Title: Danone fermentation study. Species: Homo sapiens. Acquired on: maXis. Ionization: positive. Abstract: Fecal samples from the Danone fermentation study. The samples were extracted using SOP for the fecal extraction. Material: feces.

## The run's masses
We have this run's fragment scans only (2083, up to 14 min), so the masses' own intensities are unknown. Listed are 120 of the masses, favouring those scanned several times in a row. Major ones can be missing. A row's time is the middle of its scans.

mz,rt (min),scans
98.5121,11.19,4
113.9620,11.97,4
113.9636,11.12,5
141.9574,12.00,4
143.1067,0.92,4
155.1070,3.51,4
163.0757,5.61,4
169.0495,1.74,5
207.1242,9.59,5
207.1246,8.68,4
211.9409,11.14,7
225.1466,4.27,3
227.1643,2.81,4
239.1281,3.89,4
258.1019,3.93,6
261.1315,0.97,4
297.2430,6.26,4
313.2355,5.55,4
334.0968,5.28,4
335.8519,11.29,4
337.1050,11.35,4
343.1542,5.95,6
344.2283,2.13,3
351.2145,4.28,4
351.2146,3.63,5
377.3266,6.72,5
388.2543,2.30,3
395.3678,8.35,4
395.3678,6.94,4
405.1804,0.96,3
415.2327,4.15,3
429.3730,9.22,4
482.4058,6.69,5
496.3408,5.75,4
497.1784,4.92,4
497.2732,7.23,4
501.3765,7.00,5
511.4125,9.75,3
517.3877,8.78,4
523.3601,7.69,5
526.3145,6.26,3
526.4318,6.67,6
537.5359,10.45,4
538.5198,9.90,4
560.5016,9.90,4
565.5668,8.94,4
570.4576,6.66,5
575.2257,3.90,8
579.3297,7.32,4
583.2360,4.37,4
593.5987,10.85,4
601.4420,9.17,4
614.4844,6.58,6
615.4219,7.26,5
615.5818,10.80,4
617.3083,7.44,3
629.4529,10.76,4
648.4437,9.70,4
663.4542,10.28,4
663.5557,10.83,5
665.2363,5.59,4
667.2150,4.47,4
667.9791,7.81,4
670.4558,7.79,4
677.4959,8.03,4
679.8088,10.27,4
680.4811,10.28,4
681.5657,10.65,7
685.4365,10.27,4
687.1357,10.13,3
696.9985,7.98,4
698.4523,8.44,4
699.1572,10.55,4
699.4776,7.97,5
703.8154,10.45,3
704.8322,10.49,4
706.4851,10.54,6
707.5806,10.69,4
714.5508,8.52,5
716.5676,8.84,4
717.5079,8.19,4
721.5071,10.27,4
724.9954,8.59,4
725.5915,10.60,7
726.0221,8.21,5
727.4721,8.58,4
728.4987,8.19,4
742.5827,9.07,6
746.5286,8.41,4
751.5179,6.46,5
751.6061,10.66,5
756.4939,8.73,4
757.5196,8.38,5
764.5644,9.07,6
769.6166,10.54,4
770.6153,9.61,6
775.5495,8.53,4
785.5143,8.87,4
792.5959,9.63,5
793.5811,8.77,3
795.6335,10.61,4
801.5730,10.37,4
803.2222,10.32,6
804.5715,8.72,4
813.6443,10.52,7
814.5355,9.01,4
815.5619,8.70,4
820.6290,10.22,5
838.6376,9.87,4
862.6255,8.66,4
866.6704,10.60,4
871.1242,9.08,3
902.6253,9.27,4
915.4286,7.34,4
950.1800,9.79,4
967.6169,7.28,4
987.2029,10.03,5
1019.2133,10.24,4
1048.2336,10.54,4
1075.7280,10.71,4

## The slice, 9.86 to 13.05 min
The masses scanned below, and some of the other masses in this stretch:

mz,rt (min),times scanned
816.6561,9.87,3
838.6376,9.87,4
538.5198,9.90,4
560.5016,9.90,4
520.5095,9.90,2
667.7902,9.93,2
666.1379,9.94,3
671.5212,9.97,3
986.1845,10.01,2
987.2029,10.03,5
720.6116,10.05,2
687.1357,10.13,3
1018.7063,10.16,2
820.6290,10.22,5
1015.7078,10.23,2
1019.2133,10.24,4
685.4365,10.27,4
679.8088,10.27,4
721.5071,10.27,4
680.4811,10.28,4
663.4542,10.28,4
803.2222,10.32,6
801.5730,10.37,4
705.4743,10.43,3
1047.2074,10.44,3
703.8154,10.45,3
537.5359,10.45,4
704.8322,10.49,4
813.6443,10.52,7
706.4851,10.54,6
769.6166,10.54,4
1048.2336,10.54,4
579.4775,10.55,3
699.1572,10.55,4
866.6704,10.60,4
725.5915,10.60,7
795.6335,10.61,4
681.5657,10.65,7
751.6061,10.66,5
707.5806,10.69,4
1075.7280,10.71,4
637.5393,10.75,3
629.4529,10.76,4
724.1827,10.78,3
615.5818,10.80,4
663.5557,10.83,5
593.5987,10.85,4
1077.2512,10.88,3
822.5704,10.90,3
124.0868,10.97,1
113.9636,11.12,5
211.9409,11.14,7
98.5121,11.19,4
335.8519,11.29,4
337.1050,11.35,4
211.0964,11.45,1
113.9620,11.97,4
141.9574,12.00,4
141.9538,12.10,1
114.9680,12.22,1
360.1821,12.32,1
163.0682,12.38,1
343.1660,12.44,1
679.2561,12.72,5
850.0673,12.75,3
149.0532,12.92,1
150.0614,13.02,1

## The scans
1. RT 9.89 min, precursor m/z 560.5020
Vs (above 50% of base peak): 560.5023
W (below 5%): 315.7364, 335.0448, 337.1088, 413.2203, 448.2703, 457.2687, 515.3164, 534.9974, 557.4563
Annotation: Tentative composition C36H66NO3+. This scan alone may not settle the call.

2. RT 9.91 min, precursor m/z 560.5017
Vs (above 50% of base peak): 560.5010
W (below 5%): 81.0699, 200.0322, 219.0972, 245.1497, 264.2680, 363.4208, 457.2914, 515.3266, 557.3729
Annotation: Tentative composition C36H66NO3+. This scan alone may not settle the call.

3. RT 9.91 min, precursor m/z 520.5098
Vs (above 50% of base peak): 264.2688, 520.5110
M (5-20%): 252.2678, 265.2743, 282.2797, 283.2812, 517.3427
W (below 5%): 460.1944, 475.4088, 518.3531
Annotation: Ion formula C34H66NO2+; adduct and structure open. Likely class: Sphingolipids. This scan alone may not settle the call.
Assigned peaks:
- 252.2678 = C17H34N+
- 264.2688 = C18H34N+
- 282.2797 = C18H36NO+
- 520.5110 = C34H66NO2+ precursor

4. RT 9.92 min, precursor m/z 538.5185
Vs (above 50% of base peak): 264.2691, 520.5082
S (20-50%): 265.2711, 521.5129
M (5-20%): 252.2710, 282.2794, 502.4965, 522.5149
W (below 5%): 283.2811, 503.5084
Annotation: Cer 18:1;O2/16:0, C34H67NO3, [M+H]+; ceramide by its class-specific fragments.
Assigned peaks:
- 264.2691 = C18H34N+
- 282.2794 = C18H36NO+
- 502.4965 = C34H64NO+
- 520.5082 = C34H66NO2+

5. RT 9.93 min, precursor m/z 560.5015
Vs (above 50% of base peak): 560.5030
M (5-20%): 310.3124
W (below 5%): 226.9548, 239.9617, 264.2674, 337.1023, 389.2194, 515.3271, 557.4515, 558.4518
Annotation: Comes out with scan 4, and together they fit one molecule, C34H67NO3, as [M+H]+ there and [M+Na]+ here. Going by this scan only: Tentative composition C36H66NO3+. This scan alone may not settle the call.

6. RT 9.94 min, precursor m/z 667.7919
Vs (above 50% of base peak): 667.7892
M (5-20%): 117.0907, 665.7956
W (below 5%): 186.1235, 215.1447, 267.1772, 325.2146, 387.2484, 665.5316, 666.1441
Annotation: Reads as inorganic or metal-containing ion. This scan alone may not settle the call.

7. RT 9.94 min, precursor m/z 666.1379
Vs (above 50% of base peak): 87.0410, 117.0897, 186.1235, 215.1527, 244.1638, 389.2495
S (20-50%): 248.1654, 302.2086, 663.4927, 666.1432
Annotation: Reads as inorganic or metal-containing ion. This scan alone may not settle the call.

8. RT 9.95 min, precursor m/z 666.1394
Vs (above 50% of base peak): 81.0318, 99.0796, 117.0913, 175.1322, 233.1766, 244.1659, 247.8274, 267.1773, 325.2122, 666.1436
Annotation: Reads as inorganic or metal-containing ion. This scan alone may not settle the call.

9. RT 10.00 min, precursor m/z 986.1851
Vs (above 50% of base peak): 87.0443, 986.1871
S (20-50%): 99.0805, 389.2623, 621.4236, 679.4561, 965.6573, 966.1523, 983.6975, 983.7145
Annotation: Small ions: 99.0805 C6H11O+, 87.0443 C4H7O2+.

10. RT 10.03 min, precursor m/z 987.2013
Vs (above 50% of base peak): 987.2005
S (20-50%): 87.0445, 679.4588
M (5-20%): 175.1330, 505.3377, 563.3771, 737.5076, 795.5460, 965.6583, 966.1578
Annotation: Small ions: 87.0445 C4H7O2+.

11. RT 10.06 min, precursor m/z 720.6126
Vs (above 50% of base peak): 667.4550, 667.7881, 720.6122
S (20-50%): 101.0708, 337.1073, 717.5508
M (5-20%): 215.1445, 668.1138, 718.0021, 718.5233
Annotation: Small ions: 101.0708 C4H9N2O+.

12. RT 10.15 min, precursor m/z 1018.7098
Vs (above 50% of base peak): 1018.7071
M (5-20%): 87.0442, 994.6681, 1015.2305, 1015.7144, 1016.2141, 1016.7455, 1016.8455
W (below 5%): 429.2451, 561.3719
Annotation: Small ions: 87.0442 C4H7O2+.

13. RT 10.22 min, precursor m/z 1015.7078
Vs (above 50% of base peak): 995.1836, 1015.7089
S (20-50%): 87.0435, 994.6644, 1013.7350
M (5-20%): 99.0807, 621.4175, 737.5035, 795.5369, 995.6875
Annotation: Small ions: 99.0807 C6H11O+, 87.0435 C4H7O2+.

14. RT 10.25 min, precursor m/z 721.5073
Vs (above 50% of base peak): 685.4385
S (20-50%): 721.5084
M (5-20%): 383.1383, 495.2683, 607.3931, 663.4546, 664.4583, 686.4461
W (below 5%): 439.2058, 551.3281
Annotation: Tentative composition C44H70N2O4P+. This ion alone may not settle the call. Some main peaks are unassigned, so the spectrum may be mixed.

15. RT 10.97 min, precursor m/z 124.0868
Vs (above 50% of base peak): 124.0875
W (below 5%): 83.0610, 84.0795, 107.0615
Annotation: Ion formula C6H10N3+; adduct and structure open.
Assigned peaks:
- 83.0610 = C4H7N2+
- 124.0875 = C6H10N3+ precursor

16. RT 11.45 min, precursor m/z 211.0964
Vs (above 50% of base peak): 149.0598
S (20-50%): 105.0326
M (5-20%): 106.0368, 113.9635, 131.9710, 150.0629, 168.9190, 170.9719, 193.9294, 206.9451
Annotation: Ion C11H15O4+, likely [M+H]+ of C11H14O4; structure open.
Structure candidates for C11H14O4 [M+H]+, most likely first:
- 0.39 2-(2-Hydroxyethoxy)ethyl benzoate, O=C(OCCOCCO)c1ccccc1
- 0.61 other
Assigned peaks:
- 105.0326 = C7H5O+
- 149.0598 = C9H9O2+

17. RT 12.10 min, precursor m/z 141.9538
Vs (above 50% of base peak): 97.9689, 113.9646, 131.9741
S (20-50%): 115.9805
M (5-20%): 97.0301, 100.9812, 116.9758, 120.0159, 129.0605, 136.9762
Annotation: Reads as inorganic or metal-containing ion.

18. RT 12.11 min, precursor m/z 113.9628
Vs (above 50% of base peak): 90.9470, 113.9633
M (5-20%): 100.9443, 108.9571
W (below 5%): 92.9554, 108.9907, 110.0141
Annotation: Reads as inorganic or metal-containing ion.

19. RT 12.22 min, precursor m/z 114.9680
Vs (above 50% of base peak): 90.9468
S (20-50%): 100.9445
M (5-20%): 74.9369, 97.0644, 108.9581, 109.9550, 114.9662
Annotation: Reads as inorganic or metal-containing ion.

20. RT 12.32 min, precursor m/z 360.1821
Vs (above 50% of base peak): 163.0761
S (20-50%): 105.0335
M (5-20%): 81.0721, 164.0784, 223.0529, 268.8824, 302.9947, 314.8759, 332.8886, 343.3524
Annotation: Likely Di(propylene glycol) dibenzoate, CC(COCC(C)OC(=O)c1ccccc1)OC(=O)c1ccccc1 or a close isomer (C20H22O5, [M+NH4]+). Likely class: Benzene and substituted derivatives. This scan alone may not settle the call.
Structure candidates for C20H22O5 [M+NH4]+, most likely first:
- 0.46 Di(propylene glycol) dibenzoate, CC(COCC(C)OC(=O)c1ccccc1)OC(=O)c1ccccc1
- 0.19 2-(2-benzoyloxypropoxy)propyl benzoate, CC(COC(=O)c1ccccc1)OCC(C)OC(=O)c1ccccc1
- 0.09 2-(1-benzoyloxypropan-2-yloxy)propyl benzoate, CC(COC(=O)c1ccccc1)OC(C)COC(=O)c1ccccc1
- 0.08 3-(3-benzoyloxypropoxy)propyl benzoate, O=C(OCCCOCCCOC(=O)c1ccccc1)c1ccccc1
- 0.18 other
Assigned peaks:
- 105.0335 = C7H5O+
- 163.0761 = C10H11O2+

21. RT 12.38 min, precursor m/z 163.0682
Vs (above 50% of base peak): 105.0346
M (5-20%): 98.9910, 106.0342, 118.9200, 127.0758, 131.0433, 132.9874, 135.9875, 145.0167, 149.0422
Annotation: Not annotated.

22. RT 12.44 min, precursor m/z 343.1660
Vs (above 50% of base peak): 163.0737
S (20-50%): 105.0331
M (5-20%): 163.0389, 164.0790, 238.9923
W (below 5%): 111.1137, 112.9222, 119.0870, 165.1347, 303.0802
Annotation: Tentative composition C19H23N2O4+. This scan alone may not settle the call.

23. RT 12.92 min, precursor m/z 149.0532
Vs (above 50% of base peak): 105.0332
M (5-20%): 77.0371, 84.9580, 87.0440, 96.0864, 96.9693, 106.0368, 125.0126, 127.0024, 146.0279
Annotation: Unknown.

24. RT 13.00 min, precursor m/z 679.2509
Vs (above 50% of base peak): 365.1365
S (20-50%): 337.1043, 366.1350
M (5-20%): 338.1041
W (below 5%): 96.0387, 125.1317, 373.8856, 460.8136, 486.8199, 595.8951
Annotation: Ranked ion formulas (unconfirmed): C35H39N2O12+, score 0.10.

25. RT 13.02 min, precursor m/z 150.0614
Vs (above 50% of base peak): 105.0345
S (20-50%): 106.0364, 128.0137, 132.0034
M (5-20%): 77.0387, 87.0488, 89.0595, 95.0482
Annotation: Unassigned.

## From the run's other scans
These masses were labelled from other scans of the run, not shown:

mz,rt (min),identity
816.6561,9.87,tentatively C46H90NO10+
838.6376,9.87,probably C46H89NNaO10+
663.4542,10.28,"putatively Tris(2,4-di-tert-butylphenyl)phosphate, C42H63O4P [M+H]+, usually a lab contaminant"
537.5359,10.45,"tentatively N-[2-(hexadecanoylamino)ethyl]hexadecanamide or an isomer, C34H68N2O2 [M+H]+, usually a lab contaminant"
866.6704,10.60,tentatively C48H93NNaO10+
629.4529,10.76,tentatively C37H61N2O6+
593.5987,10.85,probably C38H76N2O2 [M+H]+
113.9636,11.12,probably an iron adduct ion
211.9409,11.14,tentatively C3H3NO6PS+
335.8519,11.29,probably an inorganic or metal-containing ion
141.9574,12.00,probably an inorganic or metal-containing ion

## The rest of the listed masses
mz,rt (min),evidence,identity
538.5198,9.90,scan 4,"Cer 18:1;O2/16:0, C34H67NO3 [M+H]+"
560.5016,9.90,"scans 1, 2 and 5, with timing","tentatively C36H66NO3+, though it may just be [M+Na]+ of the molecule that gives 538.5198 (Cer 18:1;O2/16:0)"
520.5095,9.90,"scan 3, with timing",probably [M+H-H2O]+ of the molecule that gives 538.5198 (Cer 18:1;O2/16:0)
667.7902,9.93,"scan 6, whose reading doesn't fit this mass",unknown
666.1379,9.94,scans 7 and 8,probably an inorganic or metal-containing ion
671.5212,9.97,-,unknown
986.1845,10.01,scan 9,unknown
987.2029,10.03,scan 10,unknown
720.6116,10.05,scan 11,unknown
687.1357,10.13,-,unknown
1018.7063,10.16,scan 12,unknown
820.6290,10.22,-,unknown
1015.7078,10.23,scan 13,unknown
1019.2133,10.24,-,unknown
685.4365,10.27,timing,"probably [M+Na]+ of the molecule that gives 663.4542 (putatively Tris(2,4-di-tert-butylphenyl)phosphate), usually a lab contaminant"
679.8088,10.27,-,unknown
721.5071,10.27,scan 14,tentatively C44H70N2O4P+ (the spectrum may be mixed)
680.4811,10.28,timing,"probably [M+NH4]+ of the molecule that gives 663.4542 (putatively Tris(2,4-di-tert-butylphenyl)phosphate), usually a lab contaminant"
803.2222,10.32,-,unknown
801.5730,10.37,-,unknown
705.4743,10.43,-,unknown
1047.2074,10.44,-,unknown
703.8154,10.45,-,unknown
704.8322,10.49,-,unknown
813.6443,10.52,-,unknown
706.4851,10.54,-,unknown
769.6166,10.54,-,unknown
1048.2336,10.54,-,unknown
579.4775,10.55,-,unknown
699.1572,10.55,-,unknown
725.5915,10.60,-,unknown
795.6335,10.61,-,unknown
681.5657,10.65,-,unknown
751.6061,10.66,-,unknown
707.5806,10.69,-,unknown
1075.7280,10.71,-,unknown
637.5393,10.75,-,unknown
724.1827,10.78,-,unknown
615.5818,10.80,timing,probably [M+Na]+ of the molecule that gives 593.5987 (C38H76N2O2)
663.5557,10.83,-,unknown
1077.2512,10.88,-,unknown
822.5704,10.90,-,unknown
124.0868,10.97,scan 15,C6H10N3+
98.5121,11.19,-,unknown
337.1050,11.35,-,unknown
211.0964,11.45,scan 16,probably C11H14O4 [M+H]+
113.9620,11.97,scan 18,probably an inorganic or metal-containing ion
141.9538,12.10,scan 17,probably an inorganic or metal-containing ion
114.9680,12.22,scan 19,probably an inorganic or metal-containing ion
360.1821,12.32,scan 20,"likely Di(propylene glycol) dibenzoate or an isomer, C20H22O5 [M+NH4]+, usually a lab contaminant"
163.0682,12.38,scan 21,unknown
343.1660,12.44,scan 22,tentatively C19H23N2O4+
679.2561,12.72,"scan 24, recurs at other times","unknown (perhaps background, or a peak's tail)"
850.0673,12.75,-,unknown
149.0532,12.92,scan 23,unknown
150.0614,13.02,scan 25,unknown

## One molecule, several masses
- At 9.90 min, 2 masses probably come from one molecule, Cer 18:1;O2/16:0 (C34H67NO3): 538.5198 [M+H]+ and 520.5095 [M+H-H2O]+.
- At 10.28 min, 3 masses probably come from one molecule, putatively Tris(2,4-di-tert-butylphenyl)phosphate (C42H63O4P), usually a lab contaminant: 663.4542 [M+H]+, 685.4365 [M+Na]+ and 680.4811 [M+NH4]+.
- At 10.85 min, 2 masses probably come from one molecule, C38H76N2O2: 593.5987 [M+H]+ and 615.5818 [M+Na]+.